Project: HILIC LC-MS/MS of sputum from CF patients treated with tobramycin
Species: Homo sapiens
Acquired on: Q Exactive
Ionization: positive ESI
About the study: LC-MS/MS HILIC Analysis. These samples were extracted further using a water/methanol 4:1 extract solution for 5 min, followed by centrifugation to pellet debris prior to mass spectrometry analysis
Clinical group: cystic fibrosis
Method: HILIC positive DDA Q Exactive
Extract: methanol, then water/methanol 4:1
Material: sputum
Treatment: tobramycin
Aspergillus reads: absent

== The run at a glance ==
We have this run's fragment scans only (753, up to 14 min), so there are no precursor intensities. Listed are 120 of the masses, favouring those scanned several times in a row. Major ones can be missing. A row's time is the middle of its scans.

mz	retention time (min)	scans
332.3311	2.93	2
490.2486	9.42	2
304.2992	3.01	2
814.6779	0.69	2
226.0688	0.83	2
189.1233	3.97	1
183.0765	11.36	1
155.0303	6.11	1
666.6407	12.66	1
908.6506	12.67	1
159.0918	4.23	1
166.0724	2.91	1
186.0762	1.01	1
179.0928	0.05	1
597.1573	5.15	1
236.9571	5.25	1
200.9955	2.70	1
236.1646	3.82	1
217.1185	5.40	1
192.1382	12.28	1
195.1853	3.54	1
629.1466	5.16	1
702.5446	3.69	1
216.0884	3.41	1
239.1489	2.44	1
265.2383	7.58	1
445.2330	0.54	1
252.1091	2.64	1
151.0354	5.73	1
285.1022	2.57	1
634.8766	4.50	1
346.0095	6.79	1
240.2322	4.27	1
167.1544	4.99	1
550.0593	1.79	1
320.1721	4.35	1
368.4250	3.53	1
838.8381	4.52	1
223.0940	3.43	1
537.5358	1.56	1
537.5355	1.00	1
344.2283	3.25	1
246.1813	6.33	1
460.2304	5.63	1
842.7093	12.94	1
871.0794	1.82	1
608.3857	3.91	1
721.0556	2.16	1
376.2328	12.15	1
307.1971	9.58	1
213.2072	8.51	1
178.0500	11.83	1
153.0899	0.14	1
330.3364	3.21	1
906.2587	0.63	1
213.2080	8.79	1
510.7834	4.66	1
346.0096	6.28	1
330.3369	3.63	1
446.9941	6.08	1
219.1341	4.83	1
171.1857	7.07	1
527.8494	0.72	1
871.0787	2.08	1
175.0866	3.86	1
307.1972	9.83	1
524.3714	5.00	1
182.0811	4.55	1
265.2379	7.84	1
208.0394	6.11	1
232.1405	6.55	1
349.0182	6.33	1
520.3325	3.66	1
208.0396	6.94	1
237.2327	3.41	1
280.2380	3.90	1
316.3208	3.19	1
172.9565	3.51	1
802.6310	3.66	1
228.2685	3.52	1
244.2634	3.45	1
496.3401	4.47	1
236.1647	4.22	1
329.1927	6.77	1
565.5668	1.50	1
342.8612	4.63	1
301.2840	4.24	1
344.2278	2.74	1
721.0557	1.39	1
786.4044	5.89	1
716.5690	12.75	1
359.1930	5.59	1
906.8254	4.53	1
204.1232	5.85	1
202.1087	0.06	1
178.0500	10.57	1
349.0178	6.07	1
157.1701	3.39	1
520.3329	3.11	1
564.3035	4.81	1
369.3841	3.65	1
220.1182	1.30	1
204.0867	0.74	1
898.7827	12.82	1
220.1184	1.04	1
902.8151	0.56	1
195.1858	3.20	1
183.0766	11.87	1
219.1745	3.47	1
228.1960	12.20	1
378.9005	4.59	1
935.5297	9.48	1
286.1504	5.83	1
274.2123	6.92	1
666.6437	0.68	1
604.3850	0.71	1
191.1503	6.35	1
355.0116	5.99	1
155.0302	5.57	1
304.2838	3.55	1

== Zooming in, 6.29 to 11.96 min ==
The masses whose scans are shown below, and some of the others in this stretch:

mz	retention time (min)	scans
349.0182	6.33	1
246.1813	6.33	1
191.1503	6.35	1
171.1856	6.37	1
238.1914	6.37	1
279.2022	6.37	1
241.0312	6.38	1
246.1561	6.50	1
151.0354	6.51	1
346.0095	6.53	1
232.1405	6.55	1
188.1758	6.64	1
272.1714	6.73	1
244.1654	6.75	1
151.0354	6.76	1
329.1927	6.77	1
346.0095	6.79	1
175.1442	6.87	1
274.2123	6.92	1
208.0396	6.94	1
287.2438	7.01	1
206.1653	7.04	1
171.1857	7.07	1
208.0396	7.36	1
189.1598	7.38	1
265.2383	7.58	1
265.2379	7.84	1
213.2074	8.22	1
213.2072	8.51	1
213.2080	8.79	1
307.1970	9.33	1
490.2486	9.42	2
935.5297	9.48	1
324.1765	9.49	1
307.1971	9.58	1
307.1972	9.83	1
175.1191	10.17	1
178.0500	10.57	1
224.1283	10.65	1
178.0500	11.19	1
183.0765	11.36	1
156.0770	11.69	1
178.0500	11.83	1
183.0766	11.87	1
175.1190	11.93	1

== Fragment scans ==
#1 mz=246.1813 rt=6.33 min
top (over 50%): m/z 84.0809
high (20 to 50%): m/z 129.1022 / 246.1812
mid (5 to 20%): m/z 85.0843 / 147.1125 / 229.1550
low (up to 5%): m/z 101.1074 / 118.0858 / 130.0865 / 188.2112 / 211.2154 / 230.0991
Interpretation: C11H24N3O3+; most likely C11H23N3O3 as [M+H]+. No structure assigned. Likely class: Carboxylic acids and derivatives.
Assigned peaks: m/z 84.0809 C5H10N+; m/z 129.1022 C6H13N2O+; m/z 147.1125 C6H15N2O2+ loss of C5H9NO; m/z 229.1550 C11H21N2O3+ loss of NH3; m/z 246.1812 C11H24N3O3+ precursor

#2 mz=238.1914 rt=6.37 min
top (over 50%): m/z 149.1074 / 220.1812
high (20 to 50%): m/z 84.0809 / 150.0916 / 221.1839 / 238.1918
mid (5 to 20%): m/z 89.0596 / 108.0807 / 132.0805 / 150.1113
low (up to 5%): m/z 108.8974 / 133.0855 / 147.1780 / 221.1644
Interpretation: Composition C13H24N3O+; not identified further.
Assigned peaks: m/z 84.0809 C5H10N+; m/z 108.0807 C7H10N+; m/z 149.1074 C9H13N2+ loss of C4H11NO; m/z 150.0916 C9H12NO+ loss of C4H12N2; m/z 220.1812 C13H22N3+ loss of H2O; m/z 221.1644 C13H21N2O+ loss of NH3; m/z 238.1918 C13H24N3O+ precursor

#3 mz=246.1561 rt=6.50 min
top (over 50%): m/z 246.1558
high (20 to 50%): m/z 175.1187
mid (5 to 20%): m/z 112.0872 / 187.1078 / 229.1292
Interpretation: C9H20N5O3+; most likely C9H19N5O3 as [M+H]+. No structure assigned.
Possible structures for C9H19N5O3 [M+H]+ (probability): beta-Alanyl-arginine, N=C(N)NCCCC(NC(=O)CCN)C(=O)O 38%; Arginylalanine, CC(NC(=O)C(N)CCCNC(=N)N)C(=O)O 14%; alanylarginine, CC(N)C(=O)NC(CCCN=C(N)N)C(=O)O 13%; CC(NC(CCCN=C(N)N)C(=O)O)C(N)=O 4%; something else 31%
Assigned peaks: m/z 112.0872 C5H10N3+; m/z 175.1187 C6H15N4O2+ loss of C3H5NO; m/z 187.1078 C8H15N2O3+ loss of CH5N3; m/z 229.1292 C9H17N4O3+ loss of NH3; m/z 246.1558 C9H20N5O3+ precursor

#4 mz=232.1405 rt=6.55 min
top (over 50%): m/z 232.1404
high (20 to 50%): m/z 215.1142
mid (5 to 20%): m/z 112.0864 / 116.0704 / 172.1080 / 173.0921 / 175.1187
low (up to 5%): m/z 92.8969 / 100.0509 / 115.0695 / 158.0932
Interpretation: C8H18N5O3+; most likely C8H17N5O3 as [M+H]+. No structure assigned.
Possible structures for C8H17N5O3 [M+H]+ (probability): Gly-Arg, N=C(N)NCCCC(NC(=O)CN)C(=O)O 44%; Arginylglycine, N=C(N)NCCCC(N)C(=O)NCC(=O)O 5%; something else 51%
Assigned peaks: m/z 100.0509 C3H6N3O+; m/z 112.0864 C5H10N3+; m/z 116.0704 C5H10NO2+; m/z 158.0932 C6H12N3O2+ loss of C2H6N2O; m/z 172.1080 C7H14N3O2+ loss of CH4N2O; m/z 173.0921 C7H13N2O3+ loss of CH5N3; m/z 175.1187 C6H15N4O2+ loss of C2H3NO; m/z 215.1142 C8H15N4O3+ loss of NH3; m/z 232.1404 C8H18N5O3+ precursor

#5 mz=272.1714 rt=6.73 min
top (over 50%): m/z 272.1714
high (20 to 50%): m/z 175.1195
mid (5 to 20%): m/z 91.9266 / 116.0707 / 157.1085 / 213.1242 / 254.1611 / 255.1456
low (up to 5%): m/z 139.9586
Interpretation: C11H22N5O3+; most likely C11H21N5O3 as [M+H]+. No structure assigned. Likely class: Carboxylic acids and derivatives.
Possible structures for C11H21N5O3 [M+H]+ (probability): NC(N)=NCCCC(N)C(=O)N1CCCC1C(=O)O 45%; something else 55%
Assigned peaks: m/z 116.0707 C5H10NO2+; m/z 157.1085 C6H13N4O+; m/z 175.1195 C6H15N4O2+ loss of C5H7NO; m/z 213.1242 C10H17N2O3+ loss of CH5N3; m/z 254.1611 C11H20N5O2+ loss of H2O; m/z 255.1456 C11H19N4O3+ loss of NH3; m/z 272.1714 C11H22N5O3+ precursor

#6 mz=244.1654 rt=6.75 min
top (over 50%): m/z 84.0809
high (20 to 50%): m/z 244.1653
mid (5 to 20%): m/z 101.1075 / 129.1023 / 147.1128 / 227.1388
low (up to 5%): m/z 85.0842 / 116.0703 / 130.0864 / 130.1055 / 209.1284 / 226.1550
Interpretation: Tentative: Lysylproline (C11H21N3O3, [M+H]+), NCCCCC(N)C(=O)N1CCCC1C(=O)O, or a close isomer. (Organic acids and derivatives / Carboxylic acids and derivatives).
Assigned peaks: m/z 84.0809 C5H10N+; m/z 101.1075 C5H13N2+; m/z 116.0703 C5H10NO2+; m/z 129.1023 C6H13N2O+; m/z 130.0864 C6H12NO2+; m/z 147.1128 C6H15N2O2+ loss of C5H7NO; m/z 209.1284 C11H17N2O2+ loss of H2O + NH3; m/z 226.1550 C11H20N3O2+ loss of H2O; m/z 227.1388 C11H19N2O3+ loss of NH3; m/z 244.1653 C11H22N3O3+ precursor

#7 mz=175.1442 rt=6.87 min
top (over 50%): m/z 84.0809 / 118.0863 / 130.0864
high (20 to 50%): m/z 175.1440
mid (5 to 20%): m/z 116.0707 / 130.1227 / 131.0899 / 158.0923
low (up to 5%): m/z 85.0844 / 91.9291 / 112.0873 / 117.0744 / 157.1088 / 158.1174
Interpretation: Composition C8H19N2O2+; not identified further. Likely class: Carboxylic acids and derivatives.
Assigned peaks: m/z 84.0809 C5H10N+ loss of C3H9NO2; m/z 116.0707 C5H10NO2+ loss of C3H9N; m/z 118.0863 C5H12NO2+ loss of C3H7N; m/z 130.0864 C6H12NO2+ loss of C2H7N; m/z 130.1227 C7H16NO+ loss of CH3NO; m/z 175.1440 C8H19N2O2+ precursor

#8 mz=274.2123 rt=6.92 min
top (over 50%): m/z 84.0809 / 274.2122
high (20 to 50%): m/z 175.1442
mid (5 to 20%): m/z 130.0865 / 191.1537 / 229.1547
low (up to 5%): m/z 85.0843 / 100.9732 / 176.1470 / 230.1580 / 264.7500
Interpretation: C13H28N3O3+; most likely C13H27N3O3 as [M+H]+. No structure assigned. Likely class: Carboxylic acids and derivatives.
Possible structures for C13H27N3O3 [M+H]+ (probability): CC(C)C(NC(=O)C(N)CCCCN(C)C)C(=O)O (in silico) 20%; something else 80%
Assigned peaks: m/z 84.0809 C5H10N+; m/z 130.0865 C6H12NO2+; m/z 175.1442 C8H19N2O2+ loss of C5H9NO; m/z 191.1537 C12H19N2+; m/z 229.1547 C11H21N2O3+ loss of C2H7N; m/z 274.2122 C13H28N3O3+ precursor

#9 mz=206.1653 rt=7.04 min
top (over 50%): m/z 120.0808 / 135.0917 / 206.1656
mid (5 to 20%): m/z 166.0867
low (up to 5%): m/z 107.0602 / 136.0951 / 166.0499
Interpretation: Composition C12H20N3+; not identified further.
Assigned peaks: m/z 107.0602 C6H7N2+ loss of C6H13N; m/z 120.0808 C8H10N+ loss of C4H10N2; m/z 135.0917 C8H11N2+ loss of C4H9N; m/z 206.1656 C12H20N3+ precursor

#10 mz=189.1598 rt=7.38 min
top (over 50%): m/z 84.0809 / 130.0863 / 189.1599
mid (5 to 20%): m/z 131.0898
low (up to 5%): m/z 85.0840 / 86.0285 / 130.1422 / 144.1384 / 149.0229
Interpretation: Nepsilon,nepsilon,nepsilon-trimethyllysine, C9H20N2O2, [M+H]+, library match (level 2). SMILES C[N+](C)(C)CCCCC(N)C(=O)[O-].
Assigned peaks: m/z 84.0809 C5H10N+; m/z 130.0863 C6H12NO2+ loss of C3H9N; m/z 144.1384 C8H18NO+ loss of CH3NO; m/z 189.1599 C9H21N2O2+ precursor

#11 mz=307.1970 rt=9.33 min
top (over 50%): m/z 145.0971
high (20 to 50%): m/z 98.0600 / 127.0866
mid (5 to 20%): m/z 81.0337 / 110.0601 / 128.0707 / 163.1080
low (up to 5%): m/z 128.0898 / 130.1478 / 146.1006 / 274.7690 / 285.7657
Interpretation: [M+H]+ of Nebramine (C12H26N4O5); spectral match. NCC1OC(OC2C(N)CC(N)C(O)C2O)C(N)CC1O Isomers are not excluded. (Organic oxygen compounds / Organooxygen compounds).
Assigned peaks: m/z 81.0337 C5H5O+; m/z 98.0600 C5H8NO+; m/z 110.0601 C6H8NO+; m/z 127.0866 C6H11N2O+; m/z 128.0707 C6H10NO2+; m/z 145.0971 C6H13N2O2+; m/z 163.1080 C6H15N2O3+

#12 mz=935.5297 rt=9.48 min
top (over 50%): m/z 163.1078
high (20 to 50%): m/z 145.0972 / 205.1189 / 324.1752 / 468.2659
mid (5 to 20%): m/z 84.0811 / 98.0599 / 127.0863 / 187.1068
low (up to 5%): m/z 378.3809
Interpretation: Composition C36H75N10O18+; not identified further. Likely class: Organooxygen compounds.
Assigned peaks: m/z 84.0811 C5H10N+; m/z 98.0599 C5H8NO+; m/z 127.0863 C6H11N2O+; m/z 145.0972 C6H13N2O2+; m/z 163.1078 C6H15N2O3+; m/z 187.1068 C8H15N2O3+; m/z 324.1752 C24H22N+

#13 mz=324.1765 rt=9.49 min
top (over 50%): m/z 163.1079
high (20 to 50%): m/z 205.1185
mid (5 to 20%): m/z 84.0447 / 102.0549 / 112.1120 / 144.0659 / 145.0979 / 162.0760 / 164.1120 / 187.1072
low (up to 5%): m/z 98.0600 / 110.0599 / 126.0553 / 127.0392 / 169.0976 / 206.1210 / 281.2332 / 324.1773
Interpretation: Composition C12H26N3O7+; not identified further. Likely class: Organooxygen compounds.
Assigned peaks: m/z 84.0447 C4H6NO+; m/z 102.0549 C4H8NO2+; m/z 112.1120 C7H14N+; m/z 144.0659 C6H10NO3+; m/z 145.0979 C6H13N2O2+; m/z 162.0760 C6H12NO4+; m/z 163.1079 C6H15N2O3+; m/z 187.1072 C8H15N2O3+; m/z 205.1185 C8H17N2O4+; m/z 324.1773 C12H26N3O7+ precursor

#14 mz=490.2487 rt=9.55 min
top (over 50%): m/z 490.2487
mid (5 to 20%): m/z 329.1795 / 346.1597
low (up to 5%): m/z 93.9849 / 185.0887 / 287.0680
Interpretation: Likely Tobramycin, NCC1OC(OC2C(N)CC(N)C(OC3OC(CO)C(O)C(N)C3O)C2O)C(N)CC1O (C18H37N5O9, [M+Na]+). Likely class: Organooxygen compounds.
Possible structures for C18H37N5O9 [M+Na]+ (probability): Tobramycin, NCC1OC(OC2C(N)CC(N)C(OC3OC(CO)C(O)C(N)C3O)C2O)C(N)CC1O 86%; something else 14%

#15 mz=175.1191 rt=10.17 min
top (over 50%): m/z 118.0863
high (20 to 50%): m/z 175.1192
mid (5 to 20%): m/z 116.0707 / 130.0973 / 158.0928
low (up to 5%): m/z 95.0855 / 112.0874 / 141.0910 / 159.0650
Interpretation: C6H15N4O2+; most likely C6H14N4O2 as [M+H]+. No structure assigned. Likely class: Carboxylic acids and derivatives.
Possible structures for C6H14N4O2 [M+H]+ (probability): Arginine, NC(N)=NCCCC(N)C(=O)O 20%; 2-[[amino(hydrazinyl)methylidene]amino]pentanoic acid, CCCC(N=C(N)NN)C(=O)O 6%; something else 74%
Assigned peaks: m/z 116.0707 C5H10NO2+ loss of CH5N3; m/z 118.0863 C5H12NO2+ loss of CH3N3; m/z 130.0973 C5H12N3O+ loss of CH3NO; m/z 158.0928 C6H12N3O2+ loss of NH3; m/z 175.1192 C6H15N4O2+ precursor

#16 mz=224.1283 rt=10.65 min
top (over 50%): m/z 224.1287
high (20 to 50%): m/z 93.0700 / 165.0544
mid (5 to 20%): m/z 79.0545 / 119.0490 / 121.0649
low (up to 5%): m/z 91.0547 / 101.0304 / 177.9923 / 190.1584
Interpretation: Composition C12H18NO3+; not identified further.
Possible structures for C12H18NO3 [M]+ (probability): tyrosine betaine, C[N+](C)(C)C(Cc1ccc(O)cc1)C(=O)O 10%; C[N+](C)(C)CC(OC(=O)O)c1ccccc1 (in silico) 5%; something else 85%
Assigned peaks: m/z 79.0545 C6H7+; m/z 91.0547 C7H7+; m/z 93.0700 C7H9+; m/z 119.0490 C8H7O+; m/z 121.0649 C8H9O+; m/z 165.0544 C9H9O3+ loss of C3H9N; m/z 224.1287 C12H18NO3+ precursor

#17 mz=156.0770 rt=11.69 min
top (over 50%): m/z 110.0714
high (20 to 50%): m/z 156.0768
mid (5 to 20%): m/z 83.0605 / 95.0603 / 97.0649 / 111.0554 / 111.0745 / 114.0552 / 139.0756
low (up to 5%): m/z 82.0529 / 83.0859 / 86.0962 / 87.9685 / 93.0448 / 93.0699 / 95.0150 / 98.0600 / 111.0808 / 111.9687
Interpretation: Tentative: histidine (C6H9N3O2, [M+H]+), NC(Cc1cnc[nH]1)C(=O)O, or a close isomer.
Assigned peaks: m/z 83.0605 C4H7N2+ loss of C2H3NO2; m/z 93.0448 C5H5N2+ loss of CH5NO2; m/z 95.0603 C5H7N2+ loss of CH3NO2; m/z 110.0714 C5H8N3+ loss of CH2O2; m/z 156.0768 C6H10N3O2+ precursor

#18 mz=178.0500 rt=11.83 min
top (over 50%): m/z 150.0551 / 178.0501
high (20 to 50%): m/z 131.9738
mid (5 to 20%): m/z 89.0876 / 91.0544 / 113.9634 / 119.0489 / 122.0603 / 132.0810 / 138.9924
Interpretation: C9H8NO3+; most likely C9H7NO3 as [M+H]+. No structure assigned.
Possible structures (probability): 5-Methoxyisatin, COc1ccc2c(c1)C(=O)C(=O)N2 as [M+H]+ 10%; 2-Hydroxy-7-methoxy-2H-1,4-benzoxazin-3(4H)-one, COc1ccc2c(c1)OC(O)C(=O)N2 as [M+H-H2O]+ 7%; something else 83%
Assigned peaks: m/z 91.0544 C7H7+ loss of C2HNO3; m/z 119.0489 C8H7O+ loss of CHNO2; m/z 122.0603 C7H8NO+ loss of C2O2; m/z 150.0551 C8H8NO2+ loss of CO; m/z 178.0501 C9H8NO3+ precursor

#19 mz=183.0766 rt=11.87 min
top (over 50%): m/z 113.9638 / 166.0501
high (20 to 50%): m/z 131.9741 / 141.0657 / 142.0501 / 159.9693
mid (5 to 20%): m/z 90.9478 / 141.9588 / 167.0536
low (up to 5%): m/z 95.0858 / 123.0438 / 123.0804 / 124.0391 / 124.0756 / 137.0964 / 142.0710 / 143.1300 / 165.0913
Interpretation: Ion formula probably C8H11N2O3+. This ion alone may not settle the call. Some main peaks are unassigned, so the spectrum may be mixed.

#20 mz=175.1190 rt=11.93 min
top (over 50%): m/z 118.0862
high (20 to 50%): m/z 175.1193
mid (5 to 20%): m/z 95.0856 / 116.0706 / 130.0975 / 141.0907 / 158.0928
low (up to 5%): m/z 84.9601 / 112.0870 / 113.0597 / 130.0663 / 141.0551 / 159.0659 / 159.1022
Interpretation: [M+H]+ of C6H14N4O2; probably Arginine, NC(N)=NCCCC(N)C(=O)O or a near isomer. Likely class: Carboxylic acids and derivatives.
Possible structures for C6H14N4O2 [M+H]+ (probability): Arginine, NC(N)=NCCCC(N)C(=O)O 40%; something else 60%
Assigned peaks: m/z 116.0706 C5H10NO2+ loss of CH5N3; m/z 118.0862 C5H12NO2+ loss of CH3N3; m/z 130.0975 C5H12N3O+ loss of CH3NO; m/z 158.0928 C6H12N3O2+ loss of NH3; m/z 175.1193 C6H15N4O2+ precursor

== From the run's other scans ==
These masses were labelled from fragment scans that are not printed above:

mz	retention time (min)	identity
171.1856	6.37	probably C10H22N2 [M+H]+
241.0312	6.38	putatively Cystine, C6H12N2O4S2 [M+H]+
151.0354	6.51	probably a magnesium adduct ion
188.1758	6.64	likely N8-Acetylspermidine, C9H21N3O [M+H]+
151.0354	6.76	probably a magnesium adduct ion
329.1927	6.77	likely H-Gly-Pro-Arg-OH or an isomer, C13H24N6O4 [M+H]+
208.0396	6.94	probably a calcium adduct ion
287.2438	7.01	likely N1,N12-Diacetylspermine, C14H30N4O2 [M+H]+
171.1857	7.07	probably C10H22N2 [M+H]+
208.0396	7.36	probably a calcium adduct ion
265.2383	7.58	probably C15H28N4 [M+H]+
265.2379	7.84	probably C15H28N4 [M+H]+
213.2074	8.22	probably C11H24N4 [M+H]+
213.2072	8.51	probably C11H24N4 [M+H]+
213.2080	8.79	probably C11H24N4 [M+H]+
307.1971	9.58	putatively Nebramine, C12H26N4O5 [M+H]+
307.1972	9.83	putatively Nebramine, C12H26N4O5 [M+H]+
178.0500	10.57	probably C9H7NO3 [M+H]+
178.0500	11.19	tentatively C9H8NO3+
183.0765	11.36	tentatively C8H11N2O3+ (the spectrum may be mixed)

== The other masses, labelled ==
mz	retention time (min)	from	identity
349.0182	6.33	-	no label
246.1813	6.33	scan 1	probably C11H23N3O3 [M+H]+
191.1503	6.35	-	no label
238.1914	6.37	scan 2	C13H24N3O+
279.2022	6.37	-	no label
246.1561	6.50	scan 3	probably C9H19N5O3 [M+H]+
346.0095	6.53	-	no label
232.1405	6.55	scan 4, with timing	probably C8H17N5O3 [M+H]+, though it may just be [M+2Na-H]+ of the molecule that gives 188.1758 (likely N8-Acetylspermidine)
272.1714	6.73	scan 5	probably C11H21N5O3 [M+H]+
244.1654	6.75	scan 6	tentatively Lysylproline or an isomer, C11H21N3O3 [M+H]+
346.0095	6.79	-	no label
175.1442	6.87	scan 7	C8H19N2O2+
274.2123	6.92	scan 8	probably C13H27N3O3 [M+H]+
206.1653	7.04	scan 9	C12H20N3+
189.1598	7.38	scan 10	putatively Nepsilon,nepsilon,nepsilon-trimethyllysine, C9H20N2O2 [M+H]+
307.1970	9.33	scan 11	putatively Nebramine, C12H26N4O5 [M+H]+
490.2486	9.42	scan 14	likely Tobramycin, C18H37N5O9 [M+Na]+
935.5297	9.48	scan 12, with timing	probably [2M+H]+ of the molecule that gives 490.2486 (likely Tobramycin)
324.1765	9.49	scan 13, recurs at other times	C12H26N3O7+ (perhaps background, or a peak's tail)
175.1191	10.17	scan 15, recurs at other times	probably C6H14N4O2 [M+H]+ (perhaps background, or a peak's tail)
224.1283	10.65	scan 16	C12H18NO3+
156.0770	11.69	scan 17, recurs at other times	tentatively histidine or an isomer, C6H9N3O2 [M+H]+ (perhaps background, or a peak's tail)
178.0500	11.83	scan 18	probably C9H7NO3 [M+H]+
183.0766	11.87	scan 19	tentatively C8H11N2O3+ (the spectrum may be mixed)
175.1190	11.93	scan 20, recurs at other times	likely Arginine or an isomer, C6H14N4O2 [M+H]+ (perhaps background, or a peak's tail)

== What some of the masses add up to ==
- At 9.42 min, 2 masses probably come from one molecule, likely Tobramycin (C18H37N5O9): 490.2486 [M+Na]+ and 935.5297 [2M+H]+.